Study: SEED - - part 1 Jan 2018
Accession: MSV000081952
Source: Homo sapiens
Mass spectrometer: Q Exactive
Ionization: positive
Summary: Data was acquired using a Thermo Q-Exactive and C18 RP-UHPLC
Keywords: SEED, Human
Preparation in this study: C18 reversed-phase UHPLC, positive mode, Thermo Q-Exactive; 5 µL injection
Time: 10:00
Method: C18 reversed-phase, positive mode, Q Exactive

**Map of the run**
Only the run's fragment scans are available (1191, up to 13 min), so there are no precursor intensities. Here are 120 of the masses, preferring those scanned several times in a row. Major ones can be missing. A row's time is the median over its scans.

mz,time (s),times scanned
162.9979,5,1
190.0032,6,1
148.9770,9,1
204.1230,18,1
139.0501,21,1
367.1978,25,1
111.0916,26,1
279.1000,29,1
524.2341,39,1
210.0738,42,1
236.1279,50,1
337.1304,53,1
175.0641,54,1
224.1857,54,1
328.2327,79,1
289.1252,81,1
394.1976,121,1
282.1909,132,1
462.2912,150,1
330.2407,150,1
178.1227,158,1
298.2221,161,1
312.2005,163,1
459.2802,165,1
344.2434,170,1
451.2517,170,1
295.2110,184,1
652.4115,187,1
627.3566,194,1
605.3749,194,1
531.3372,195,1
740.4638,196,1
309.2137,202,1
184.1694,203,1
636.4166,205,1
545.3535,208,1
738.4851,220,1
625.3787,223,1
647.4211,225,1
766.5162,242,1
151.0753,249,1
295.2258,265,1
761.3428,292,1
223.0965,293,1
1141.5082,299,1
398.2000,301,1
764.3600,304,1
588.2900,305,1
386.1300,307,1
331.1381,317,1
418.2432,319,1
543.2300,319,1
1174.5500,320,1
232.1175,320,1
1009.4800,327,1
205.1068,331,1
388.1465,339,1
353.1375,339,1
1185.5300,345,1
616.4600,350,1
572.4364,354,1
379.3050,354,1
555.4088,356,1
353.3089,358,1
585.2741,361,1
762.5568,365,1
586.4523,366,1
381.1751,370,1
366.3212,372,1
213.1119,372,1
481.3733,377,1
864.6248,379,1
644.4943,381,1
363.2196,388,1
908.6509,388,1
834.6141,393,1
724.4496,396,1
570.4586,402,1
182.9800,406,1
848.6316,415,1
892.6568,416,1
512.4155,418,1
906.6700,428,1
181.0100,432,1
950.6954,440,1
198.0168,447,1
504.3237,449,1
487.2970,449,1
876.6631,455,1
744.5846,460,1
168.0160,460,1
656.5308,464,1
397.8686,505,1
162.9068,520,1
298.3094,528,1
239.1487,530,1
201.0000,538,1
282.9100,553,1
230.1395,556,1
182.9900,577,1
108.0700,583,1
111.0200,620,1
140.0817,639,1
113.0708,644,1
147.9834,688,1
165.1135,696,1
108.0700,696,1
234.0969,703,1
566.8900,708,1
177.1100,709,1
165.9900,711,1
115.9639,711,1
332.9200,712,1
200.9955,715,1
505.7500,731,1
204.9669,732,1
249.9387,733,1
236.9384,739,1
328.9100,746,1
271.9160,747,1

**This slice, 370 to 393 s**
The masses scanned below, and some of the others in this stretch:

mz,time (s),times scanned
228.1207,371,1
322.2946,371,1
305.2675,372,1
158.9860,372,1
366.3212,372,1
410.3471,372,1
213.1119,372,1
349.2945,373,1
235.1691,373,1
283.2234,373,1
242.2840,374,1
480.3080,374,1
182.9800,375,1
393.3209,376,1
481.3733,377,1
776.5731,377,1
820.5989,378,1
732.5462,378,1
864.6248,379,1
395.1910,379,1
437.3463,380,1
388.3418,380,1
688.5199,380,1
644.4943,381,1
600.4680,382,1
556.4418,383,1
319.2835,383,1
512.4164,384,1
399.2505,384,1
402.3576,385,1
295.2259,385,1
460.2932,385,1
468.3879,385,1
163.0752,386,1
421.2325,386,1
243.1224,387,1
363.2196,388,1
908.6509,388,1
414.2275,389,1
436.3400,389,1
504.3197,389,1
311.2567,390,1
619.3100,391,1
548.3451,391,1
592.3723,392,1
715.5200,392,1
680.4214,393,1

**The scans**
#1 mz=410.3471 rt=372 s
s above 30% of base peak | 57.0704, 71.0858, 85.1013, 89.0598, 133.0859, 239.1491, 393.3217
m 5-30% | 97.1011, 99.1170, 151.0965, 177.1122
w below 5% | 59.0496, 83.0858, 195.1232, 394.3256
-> [M+NH4]+ of C21H44O6; a weak lead is 2-[2-[2-[2-(2-undecoxyethoxy)ethoxy]ethoxy]ethoxy]ethanol, CCCCCCCCCCCOCCOCCOCCOCCOCCO or something close to it. (p = 0.58). Likely class: Organooxygen compounds.
Assigned peaks: 393.3217 C21H45O6+ loss of NH3; 239.1491 C10H23O6+; 195.1232 C8H19O5+; 151.0965 C6H15O4+; 99.1170 C7H15+; 97.1011 C7H13+; 85.1013 C6H13+; 83.0858 C6H11+; 71.0858 C5H11+; 59.0496 C3H7O+; 57.0704 C4H9+

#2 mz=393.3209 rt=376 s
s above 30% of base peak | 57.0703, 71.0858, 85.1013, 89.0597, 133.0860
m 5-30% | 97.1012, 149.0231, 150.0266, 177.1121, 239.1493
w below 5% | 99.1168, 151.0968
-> Elutes with scan 1, and together they fit one molecule, C21H44O6, as [M+NH4]+ there and [M+H]+ here. That would make the ion C21H45O6+.
Assigned peaks: 239.1493 C10H23O6+; 151.0968 C6H15O4+; 99.1168 C7H15+; 97.1012 C7H13+; 85.1013 C6H13+; 71.0858 C5H11+; 57.0703 C4H9+

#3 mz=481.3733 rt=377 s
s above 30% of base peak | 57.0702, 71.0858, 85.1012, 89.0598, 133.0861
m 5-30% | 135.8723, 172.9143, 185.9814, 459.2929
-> Ion C25H53O8+, likely [M+H]+ of C25H52O8; structure open. (p = 0.94).
Assigned peaks: 133.0861 C6H13O3+; 89.0598 C4H9O2+; 85.1012 C6H13+; 71.0858 C5H11+; 57.0702 C4H9+

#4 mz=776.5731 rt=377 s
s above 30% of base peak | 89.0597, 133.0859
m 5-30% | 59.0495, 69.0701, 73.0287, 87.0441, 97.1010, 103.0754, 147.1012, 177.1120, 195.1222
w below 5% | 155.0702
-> Best ion formula, uncertain: C38H82NO14+. (p = 0.59).
Assigned peaks: 195.1222 C8H19O5+; 177.1120 C8H17O4+; 155.0702 C8H11O3+; 147.1012 C7H15O3+; 133.0859 C6H13O3+; 103.0754 C5H11O2+; 97.1010 C7H13+; 89.0597 C4H9O2+; 87.0441 C4H7O2+; 73.0287 C3H5O2+; 69.0701 C5H9+; 59.0495 C3H7O+
Structure candidates for C38H78O14 [M+NH4]+, most likely first: CCCCCCCCCCCCOCCOCCOCCOCCOCCOCCOCCOCCOCCOCCOCCOCCOCCO (46%); other (54%)

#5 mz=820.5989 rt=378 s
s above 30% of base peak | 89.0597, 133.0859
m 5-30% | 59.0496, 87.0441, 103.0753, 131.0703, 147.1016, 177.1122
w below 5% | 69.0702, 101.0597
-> [M+NH4]+ of C40H82O15; a weak lead is CCCCCCCCCCCCOCCOCCOCCOCCOCCOCCOCCOCCOCCOCCOCCOCCOCCOCCO or something close to it. (p = 0.52). Likely class: Organooxygen compounds.
Assigned peaks: 177.1122 C8H17O4+; 147.1016 C7H15O3+; 133.0859 C6H13O3+; 131.0703 C6H11O3+; 103.0753 C5H11O2+; 101.0597 C5H9O2+; 89.0597 C4H9O2+; 87.0441 C4H7O2+; 69.0702 C5H9+; 59.0496 C3H7O+

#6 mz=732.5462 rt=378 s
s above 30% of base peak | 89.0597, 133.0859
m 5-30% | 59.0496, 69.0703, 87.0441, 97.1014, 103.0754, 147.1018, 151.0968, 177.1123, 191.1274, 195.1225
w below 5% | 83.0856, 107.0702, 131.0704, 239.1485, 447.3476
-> [M+NH4]+ of C36H74O13; a weak lead is CCCCCCCCCCCCOCCOCCOCCOCCOCCOCCOCCOCCOCCOCCOCCOCCO or something close to it. (p = 0.55). Likely class: Organooxygen compounds.
Assigned peaks: 239.1485 C10H23O6+; 195.1225 C8H19O5+; 191.1274 C9H19O4+; 177.1123 C8H17O4+; 151.0968 C6H15O4+; 147.1018 C7H15O3+; 133.0859 C6H13O3+; 131.0704 C6H11O3+; 107.0702 C4H11O3+; 103.0754 C5H11O2+; 97.1014 C7H13+; 89.0597 C4H9O2+; 87.0441 C4H7O2+; 83.0856 C6H11+; 69.0703 C5H9+; 59.0496 C3H7O+

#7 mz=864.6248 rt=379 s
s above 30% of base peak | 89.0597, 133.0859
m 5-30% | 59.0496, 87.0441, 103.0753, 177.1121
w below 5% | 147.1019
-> Ion C42H90NO16+, likely [M+NH4]+ of C42H86O16; structure open. (p = 0.88). Likely class: Organooxygen compounds.
Assigned peaks: 177.1121 C8H17O4+; 147.1019 C7H15O3+; 133.0859 C6H13O3+; 103.0753 C5H11O2+; 89.0597 C4H9O2+; 87.0441 C4H7O2+; 59.0496 C3H7O+

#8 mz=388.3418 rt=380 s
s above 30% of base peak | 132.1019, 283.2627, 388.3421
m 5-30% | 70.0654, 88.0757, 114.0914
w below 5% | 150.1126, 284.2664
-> Ion formula C22H46NO4+; adduct and structure open. (p = 1.00). Likely class: Fatty Acyls.
Assigned peaks: 388.3421 C22H46NO4+ precursor; 283.2627 C18H35O2+; 150.1126 C6H16NO3+; 132.1019 C6H14NO2+; 114.0914 C6H12NO+; 88.0757 C4H10NO+; 70.0654 C4H8N+

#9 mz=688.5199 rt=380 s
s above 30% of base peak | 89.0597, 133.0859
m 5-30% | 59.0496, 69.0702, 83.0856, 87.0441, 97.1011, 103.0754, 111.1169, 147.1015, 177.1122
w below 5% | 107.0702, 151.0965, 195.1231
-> [M+NH4]+ of C34H70O12; a weak lead is CCCCCCCCCCCCOCCOCCOCCOCCOCCOCCOCCOCCOCCOCCOCCO or something close to it. (p = 0.62). Likely class: Organooxygen compounds.
Assigned peaks: 195.1231 C8H19O5+; 177.1122 C8H17O4+; 151.0965 C6H15O4+; 147.1015 C7H15O3+; 133.0859 C6H13O3+; 111.1169 C8H15+; 107.0702 C4H11O3+; 103.0754 C5H11O2+; 97.1011 C7H13+; 89.0597 C4H9O2+; 87.0441 C4H7O2+; 83.0856 C6H11+; 69.0702 C5H9+; 59.0496 C3H7O+

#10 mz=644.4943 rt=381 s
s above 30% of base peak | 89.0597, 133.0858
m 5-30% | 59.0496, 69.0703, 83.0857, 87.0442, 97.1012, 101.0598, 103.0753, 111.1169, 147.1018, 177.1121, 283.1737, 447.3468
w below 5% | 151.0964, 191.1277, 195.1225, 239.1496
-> Ion C32H70NO11+, likely [M+NH4]+ of C32H66O11; structure open. (p = 0.75). Likely class: Organooxygen compounds.
Assigned peaks: 283.1737 C12H27O7+; 239.1496 C10H23O6+; 195.1225 C8H19O5+; 191.1277 C9H19O4+; 177.1121 C8H17O4+; 151.0964 C6H15O4+; 147.1018 C7H15O3+; 133.0858 C6H13O3+; 111.1169 C8H15+; 103.0753 C5H11O2+; 101.0598 C5H9O2+; 97.1012 C7H13+; 89.0597 C4H9O2+; 87.0442 C4H7O2+; 83.0857 C6H11+; 69.0703 C5H9+; 59.0496 C3H7O+
Structure candidates for C32H66O11 [M+NH4]+, most likely first: CCCCCCCCCCCCOCCOCCOCCOCCOCCOCCOCCOCCOCCOCCO (43%); other (57%)

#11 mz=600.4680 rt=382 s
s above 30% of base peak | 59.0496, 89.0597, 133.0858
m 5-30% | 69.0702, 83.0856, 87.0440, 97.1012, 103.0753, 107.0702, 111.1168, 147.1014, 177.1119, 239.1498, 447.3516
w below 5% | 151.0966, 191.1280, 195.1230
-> Ion C30H66NO10+, likely [M+NH4]+ of C30H62O10; structure open. (p = 1.00). Likely class: Organooxygen compounds.
Assigned peaks: 239.1498 C10H23O6+; 195.1230 C8H19O5+; 191.1280 C9H19O4+; 177.1119 C8H17O4+; 151.0966 C6H15O4+; 147.1014 C7H15O3+; 133.0858 C6H13O3+; 111.1168 C8H15+; 107.0702 C4H11O3+; 103.0753 C5H11O2+; 97.1012 C7H13+; 89.0597 C4H9O2+; 87.0440 C4H7O2+; 83.0856 C6H11+; 69.0702 C5H9+; 59.0496 C3H7O+

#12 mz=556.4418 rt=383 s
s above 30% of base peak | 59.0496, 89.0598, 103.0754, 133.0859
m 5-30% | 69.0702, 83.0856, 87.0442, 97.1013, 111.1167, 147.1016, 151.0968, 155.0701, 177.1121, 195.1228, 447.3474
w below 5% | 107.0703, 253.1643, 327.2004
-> Ion C28H62NO9+, likely [M+NH4]+ of C28H58O9; structure open. (p = 0.89). Likely class: Organooxygen compounds.
Assigned peaks: 327.2004 C14H31O8+; 253.1643 C11H25O6+; 195.1228 C8H19O5+; 177.1121 C8H17O4+; 155.0701 C8H11O3+; 151.0968 C6H15O4+; 147.1016 C7H15O3+; 133.0859 C6H13O3+; 111.1167 C8H15+; 107.0703 C4H11O3+; 103.0754 C5H11O2+; 97.1013 C7H13+; 89.0598 C4H9O2+; 87.0442 C4H7O2+; 83.0856 C6H11+; 69.0702 C5H9+; 59.0496 C3H7O+
Structure candidates for C28H58O9 [M+NH4]+, most likely first: Octaethylene glycol monododecyl ether, CCCCCCCCCCCCOCCOCCOCCOCCOCCOCCOCCOCCO (47%); CCCCCCCCCCCCC(O)COCCOCCOCCOCCOCCOCCOCCO (3%); other (50%)

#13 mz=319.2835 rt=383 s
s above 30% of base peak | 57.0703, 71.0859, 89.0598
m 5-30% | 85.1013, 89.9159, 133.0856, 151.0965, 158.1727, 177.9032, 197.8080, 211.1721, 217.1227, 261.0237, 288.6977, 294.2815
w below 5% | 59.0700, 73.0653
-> Ion C18H39O4+, likely [M+H]+ of C18H38O4; structure open. (p = 0.96). Likely class: Organooxygen compounds.
Assigned peaks: 151.0965 C6H15O4+; 85.1013 C6H13+; 73.0653 C4H9O+; 71.0859 C5H11+; 57.0703 C4H9+

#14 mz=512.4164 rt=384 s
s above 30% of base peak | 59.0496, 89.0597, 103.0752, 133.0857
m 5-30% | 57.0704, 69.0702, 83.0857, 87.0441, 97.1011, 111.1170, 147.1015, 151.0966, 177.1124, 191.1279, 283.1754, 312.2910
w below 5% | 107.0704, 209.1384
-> Best ion formula, uncertain: C26H58NO8+. A better scan would help confirm this. (p = 0.70).
Assigned peaks: 283.1754 C12H27O7+; 209.1384 C9H21O5+; 191.1279 C9H19O4+; 177.1124 C8H17O4+; 151.0966 C6H15O4+; 147.1015 C7H15O3+; 133.0857 C6H13O3+; 111.1170 C8H15+; 107.0704 C4H11O3+; 103.0752 C5H11O2+; 97.1011 C7H13+; 89.0597 C4H9O2+; 87.0441 C4H7O2+; 83.0857 C6H11+; 69.0702 C5H9+; 59.0496 C3H7O+; 57.0704 C4H9+
Structure candidates for C26H54O8 [M+NH4]+, most likely first: Dodecylheptaglycol, CCCCCCCCCCCCOCCOCCOCCOCCOCCOCCOCCO (34%); other (66%)

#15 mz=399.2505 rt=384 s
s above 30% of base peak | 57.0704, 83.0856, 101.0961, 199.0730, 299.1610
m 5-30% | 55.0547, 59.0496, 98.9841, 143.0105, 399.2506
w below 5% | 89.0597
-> C18H39O7P, seen as [M+H]+; assigned to Tri(butoxyethyl)phosphate, CCCCOCCOP(=O)(OCCOCCCC)OCCOCCCC. (p = 0.97). Likely class: Organic phosphoric acids and derivatives.
Assigned peaks: 399.2506 C18H40O7P+ precursor; 299.1610 C12H28O6P+ from *OP(=O)(OCCOCCCC)OCCOCCCC; 199.0730 C6H16O5P+; 143.0105 C2H8O5P+; 101.0961 C6H13O+ from *CCOCCCC; 98.9841 H4O4P+; 89.0597 C4H9O2+; 83.0856 C6H11+; 59.0496 C3H7O+; 57.0704 C4H9+ from *CCCC; 55.0547 C4H7+
Structure candidates for C18H39O7P [M+H]+, most likely first: Tri(butoxyethyl)phosphate, CCCCOCCOP(=O)(OCCOCCCC)OCCOCCCC (97%); other (3%)

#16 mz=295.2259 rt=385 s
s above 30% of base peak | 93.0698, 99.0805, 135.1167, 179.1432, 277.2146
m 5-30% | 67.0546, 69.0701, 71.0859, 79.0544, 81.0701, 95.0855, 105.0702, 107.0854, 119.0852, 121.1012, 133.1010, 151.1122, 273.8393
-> Ion C18H31O3+, likely [M+H]+ of C18H30O3; structure open. (p = 0.92).
Assigned peaks: 179.1432 C12H19O+; 151.1122 C10H15O+; 135.1167 C10H15+; 133.1010 C10H13+; 121.1012 C9H13+; 119.0852 C9H11+; 107.0854 C8H11+; 105.0702 C8H9+; 99.0805 C6H11O+; 95.0855 C7H11+; 93.0698 C7H9+; 81.0701 C6H9+; 79.0544 C6H7+; 71.0859 C5H11+; 69.0701 C5H9+; 67.0546 C5H7+

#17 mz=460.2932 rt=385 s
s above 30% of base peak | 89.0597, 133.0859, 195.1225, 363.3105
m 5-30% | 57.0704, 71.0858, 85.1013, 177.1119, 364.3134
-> [M+NH4]+ of C20H42O8S; probably CCCCCCCCCCCCOCCOCCOCCOCCOS(=O)(=O)O or a near isomer. (p = 0.74). Likely class: Organic sulfuric acids and derivatives.
Assigned peaks: 363.3105 C20H43O5+ loss of H3NO3S; 195.1225 C8H19O5+; 177.1119 C8H17O4+; 133.0859 C6H13O3+; 89.0597 C4H9O2+; 85.1013 C6H13+; 71.0858 C5H11+; 57.0704 C4H9+

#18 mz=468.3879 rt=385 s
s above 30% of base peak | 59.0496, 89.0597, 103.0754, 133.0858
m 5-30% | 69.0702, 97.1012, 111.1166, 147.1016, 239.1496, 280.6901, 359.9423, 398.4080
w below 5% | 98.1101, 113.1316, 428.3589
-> Best ion formula, uncertain: C24H54NO7+. A better scan would help confirm this. (p = 0.58).
Assigned peaks: 239.1496 C10H23O6+; 147.1016 C7H15O3+; 113.1316 C8H17+; 111.1166 C8H15+; 103.0754 C5H11O2+; 97.1012 C7H13+; 69.0702 C5H9+; 59.0496 C3H7O+
Structure candidates for C24H50O7 [M+NH4]+, most likely first: Hexaethylene glycol monododecyl ether, CCCCCCCCCCCCOCCOCCOCCOCCOCCOCCO (30%); other (70%)

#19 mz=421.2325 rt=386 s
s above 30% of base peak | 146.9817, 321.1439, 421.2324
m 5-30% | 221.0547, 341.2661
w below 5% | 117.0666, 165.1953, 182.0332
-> Appears at about the same time as scan 15, and the two masses fit one molecule, C18H39O7P, as [M+H]+ there and [M+Na]+ here. That would make the ion C18H39NaO7P+.
Assigned peaks: 421.2324 C18H39NaO7P+ precursor; 341.2661 C18H38NaO4+ loss of HPO3; 321.1439 C12H27NaO6P+; 221.0547 C6H15NaO5P+; 146.9817 C2H5NaO4P+
Structure candidates for C18H39O7P [M+Na]+, most likely first: Tri(butoxyethyl)phosphate, CCCCOCCOP(=O)(OCCOCCCC)OCCOCCCC (16%); other (84%)

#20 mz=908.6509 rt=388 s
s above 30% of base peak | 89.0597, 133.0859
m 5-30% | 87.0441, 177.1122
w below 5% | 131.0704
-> Ion C44H94NO17+, likely [M+NH4]+ of C44H90O17; structure open. (p = 0.94). Likely class: Organooxygen compounds.
Assigned peaks: 177.1122 C8H17O4+; 133.0859 C6H13O3+; 131.0704 C6H11O3+; 89.0597 C4H9O2+; 87.0441 C4H7O2+

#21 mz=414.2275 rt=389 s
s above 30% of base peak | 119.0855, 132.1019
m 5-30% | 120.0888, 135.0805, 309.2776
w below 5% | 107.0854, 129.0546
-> Ion formula C24H32NO5+; adduct and structure open. (p = 0.99).
Assigned peaks: 135.0805 C9H11O+; 129.0546 C6H9O3+; 119.0855 C9H11+; 107.0854 C8H11+

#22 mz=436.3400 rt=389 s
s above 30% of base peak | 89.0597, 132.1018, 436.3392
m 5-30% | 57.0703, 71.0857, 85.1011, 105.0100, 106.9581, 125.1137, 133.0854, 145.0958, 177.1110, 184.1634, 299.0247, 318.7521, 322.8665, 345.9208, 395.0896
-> Fragments with one fitting formula: 89.0597 C4H9O2+, 85.1011 C6H13+, 71.0857 C5H11+, 57.0703 C4H9+.

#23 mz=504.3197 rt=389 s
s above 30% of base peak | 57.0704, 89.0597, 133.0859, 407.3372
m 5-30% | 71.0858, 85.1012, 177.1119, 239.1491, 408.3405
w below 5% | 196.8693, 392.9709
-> [M+NH4]+ of C22H46O9S; probably C12-alkyl-5-ethoxy-sulfate, CCCCCCCCCCCCOCCOCCOCCOCCOCCOS(=O)(=O)O or a near isomer. (p = 0.71). Likely class: Organic sulfuric acids and derivatives.
Assigned peaks: 407.3372 C22H47O6+ loss of H3NO3S; 239.1491 C10H23O6+; 177.1119 C8H17O4+; 133.0859 C6H13O3+; 89.0597 C4H9O2+; 85.1012 C6H13+; 71.0858 C5H11+; 57.0704 C4H9+

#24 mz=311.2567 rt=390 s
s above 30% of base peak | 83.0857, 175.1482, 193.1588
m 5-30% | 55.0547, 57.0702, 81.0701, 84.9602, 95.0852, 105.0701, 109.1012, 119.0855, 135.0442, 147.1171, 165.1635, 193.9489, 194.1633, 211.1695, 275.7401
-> Fragments with one fitting formula: 165.1635 C12H21+, 109.1012 C8H13+, 105.0701 C8H9+, 95.0852 C7H11+, 83.0857 C6H11+, 81.0701 C6H9+, 57.0702 C4H9+, 55.0547 C4H7+. Formula candidates: C19H35O3+, score 0.16.

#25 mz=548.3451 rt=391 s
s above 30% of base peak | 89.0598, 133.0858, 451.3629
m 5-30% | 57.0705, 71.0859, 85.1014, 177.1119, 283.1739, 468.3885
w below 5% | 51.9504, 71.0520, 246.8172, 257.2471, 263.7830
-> [M+NH4]+ of C24H50O10S; a weak lead is CCCCCCCCCCCCOCCOCCOCCOCCOCCOCCOS(=O)(=O)O or something close to it. (p = 0.57). Likely class: Organic sulfuric acids and derivatives.
Assigned peaks: 451.3629 C24H51O7+ loss of H3NO3S; 257.2471 C16H33O2+; 177.1119 C8H17O4+; 133.0858 C6H13O3+; 89.0598 C4H9O2+; 85.1014 C6H13+; 71.0859 C5H11+; 57.0705 C4H9+

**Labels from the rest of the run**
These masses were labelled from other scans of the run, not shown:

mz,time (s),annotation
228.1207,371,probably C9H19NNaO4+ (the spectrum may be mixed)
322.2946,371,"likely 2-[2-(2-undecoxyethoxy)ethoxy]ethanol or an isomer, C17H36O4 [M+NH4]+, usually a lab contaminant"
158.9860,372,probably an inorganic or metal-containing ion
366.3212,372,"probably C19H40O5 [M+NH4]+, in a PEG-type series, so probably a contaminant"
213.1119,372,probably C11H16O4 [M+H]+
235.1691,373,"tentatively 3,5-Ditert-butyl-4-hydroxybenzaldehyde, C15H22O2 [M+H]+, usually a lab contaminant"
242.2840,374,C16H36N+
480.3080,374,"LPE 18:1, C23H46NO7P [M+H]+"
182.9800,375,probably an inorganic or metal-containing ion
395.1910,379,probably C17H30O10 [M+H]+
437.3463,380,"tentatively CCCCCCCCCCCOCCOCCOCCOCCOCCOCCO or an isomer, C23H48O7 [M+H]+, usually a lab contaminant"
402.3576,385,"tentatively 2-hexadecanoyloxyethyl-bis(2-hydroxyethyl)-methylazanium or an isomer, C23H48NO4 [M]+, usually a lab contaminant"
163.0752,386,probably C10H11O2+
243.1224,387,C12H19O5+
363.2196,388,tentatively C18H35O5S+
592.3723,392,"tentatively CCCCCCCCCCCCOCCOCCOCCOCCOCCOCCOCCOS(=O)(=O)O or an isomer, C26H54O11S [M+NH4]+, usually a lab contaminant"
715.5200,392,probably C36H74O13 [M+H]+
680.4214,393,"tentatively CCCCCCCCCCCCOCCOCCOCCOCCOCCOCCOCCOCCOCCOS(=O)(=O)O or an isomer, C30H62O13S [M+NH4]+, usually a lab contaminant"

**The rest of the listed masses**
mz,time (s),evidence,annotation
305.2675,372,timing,"probably [M+H]+ of the molecule that gives 322.2946 (likely 2-[2-(2-undecoxyethoxy)ethoxy]ethanol or an isomer), usually a lab contaminant"
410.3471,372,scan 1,"tentatively 2-[2-[2-[2-(2-undecoxyethoxy)ethoxy]ethoxy]ethoxy]ethanol or an isomer, C21H44O6 [M+NH4]+, usually a lab contaminant"
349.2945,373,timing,"probably [M+H]+ of the molecule that gives 366.3212 (C19H40O5), in a PEG-type series, so probably a contaminant"
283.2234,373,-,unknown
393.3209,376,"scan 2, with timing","probably [M+H]+ of the molecule that gives 410.3471 (C21H44O6), usually a lab contaminant"
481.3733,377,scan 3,"probably C25H52O8 [M+H]+, in a PEG-type series, so probably a contaminant"
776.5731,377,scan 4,"tentatively C38H82NO14+, in a PEG-type series, so probably a contaminant"
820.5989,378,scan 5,"tentatively CCCCCCCCCCCCOCCOCCOCCOCCOCCOCCOCCOCCOCCOCCOCCOCCOCCOCCO or an isomer, C40H82O15 [M+NH4]+, usually a lab contaminant"
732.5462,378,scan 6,"tentatively CCCCCCCCCCCCOCCOCCOCCOCCOCCOCCOCCOCCOCCOCCOCCOCCO or an isomer, C36H74O13 [M+NH4]+, usually a lab contaminant"
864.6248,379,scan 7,"probably C42H86O16 [M+NH4]+, in a PEG-type series, so probably a contaminant"
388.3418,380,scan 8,C22H46NO4+
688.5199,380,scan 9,"tentatively CCCCCCCCCCCCOCCOCCOCCOCCOCCOCCOCCOCCOCCOCCOCCO or an isomer, C34H70O12 [M+NH4]+, usually a lab contaminant"
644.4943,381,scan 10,"probably C32H66O11 [M+NH4]+, in a PEG-type series, so probably a contaminant"
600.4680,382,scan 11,"probably C30H62O10 [M+NH4]+, in a PEG-type series, so probably a contaminant"
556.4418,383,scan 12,"probably C28H58O9 [M+NH4]+, in a PEG-type series, so probably a contaminant"
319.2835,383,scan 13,probably C18H38O4 [M+H]+
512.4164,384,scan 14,"tentatively C26H58NO8+, in a PEG-type series, so probably a contaminant"
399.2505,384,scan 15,"Tri(butoxyethyl)phosphate, C18H39O7P [M+H]+, usually a lab contaminant"
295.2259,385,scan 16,probably C18H30O3 [M+H]+
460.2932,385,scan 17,"likely CCCCCCCCCCCCOCCOCCOCCOCCOS(=O)(=O)O or an isomer, C20H42O8S [M+NH4]+, usually a lab contaminant"
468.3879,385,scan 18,tentatively C24H54NO7+
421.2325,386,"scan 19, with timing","probably [M+Na]+ of the molecule that gives 399.2505 (Tri(butoxyethyl)phosphate), usually a lab contaminant"
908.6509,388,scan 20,"probably C44H90O17 [M+NH4]+, in a PEG-type series, so probably a contaminant"
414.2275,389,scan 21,C24H32NO5+
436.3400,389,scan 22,unknown
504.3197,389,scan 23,"likely C12-alkyl-5-ethoxy-sulfate or an isomer, C22H46O9S [M+NH4]+, usually a lab contaminant"
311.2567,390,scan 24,unknown
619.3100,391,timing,"probably [M+2Na-H]+ of the molecule that gives 592.3723 (tentatively CCCCCCCCCCCCOCCOCCOCCOCCOCCOCCOCCOS(=O)(=O)O or an isomer), usually a lab contaminant"
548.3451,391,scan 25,"tentatively CCCCCCCCCCCCOCCOCCOCCOCCOCCOCCOS(=O)(=O)O or an isomer, C24H50O10S [M+NH4]+, usually a lab contaminant"

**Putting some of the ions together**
- At 371 s, 2 masses probably come from one molecule, likely 2-[2-(2-undecoxyethoxy)ethoxy]ethanol or an isomer (C17H36O4), usually a lab contaminant: 322.2946 [M+NH4]+ and 305.2675 [M+H]+.
- At 372 s, 2 masses probably come from one molecule, C19H40O5, in a PEG-type series, so probably a contaminant: 366.3212 [M+NH4]+ and 349.2945 [M+H]+.
- At 372 s, 2 masses probably come from one molecule, tentatively 2-[2-[2-[2-(2-undecoxyethoxy)ethoxy]ethoxy]ethoxy]ethanol or an isomer (C21H44O6), usually a lab contaminant: 410.3471 [M+NH4]+ and 393.3209 [M+H]+.
- At 384 s, 2 masses probably come from one molecule, Tri(butoxyethyl)phosphate (C18H39O7P), usually a lab contaminant: 399.2505 [M+H]+ and 421.2325 [M+Na]+.
- At 392 s, 2 masses probably come from one molecule, tentatively CCCCCCCCCCCCOCCOCCOCCOCCOCCOCCOCCOS(=O)(=O)O or an isomer (C26H54O11S), usually a lab contaminant: 592.3723 [M+NH4]+ and 619.3100 [M+2Na-H]+.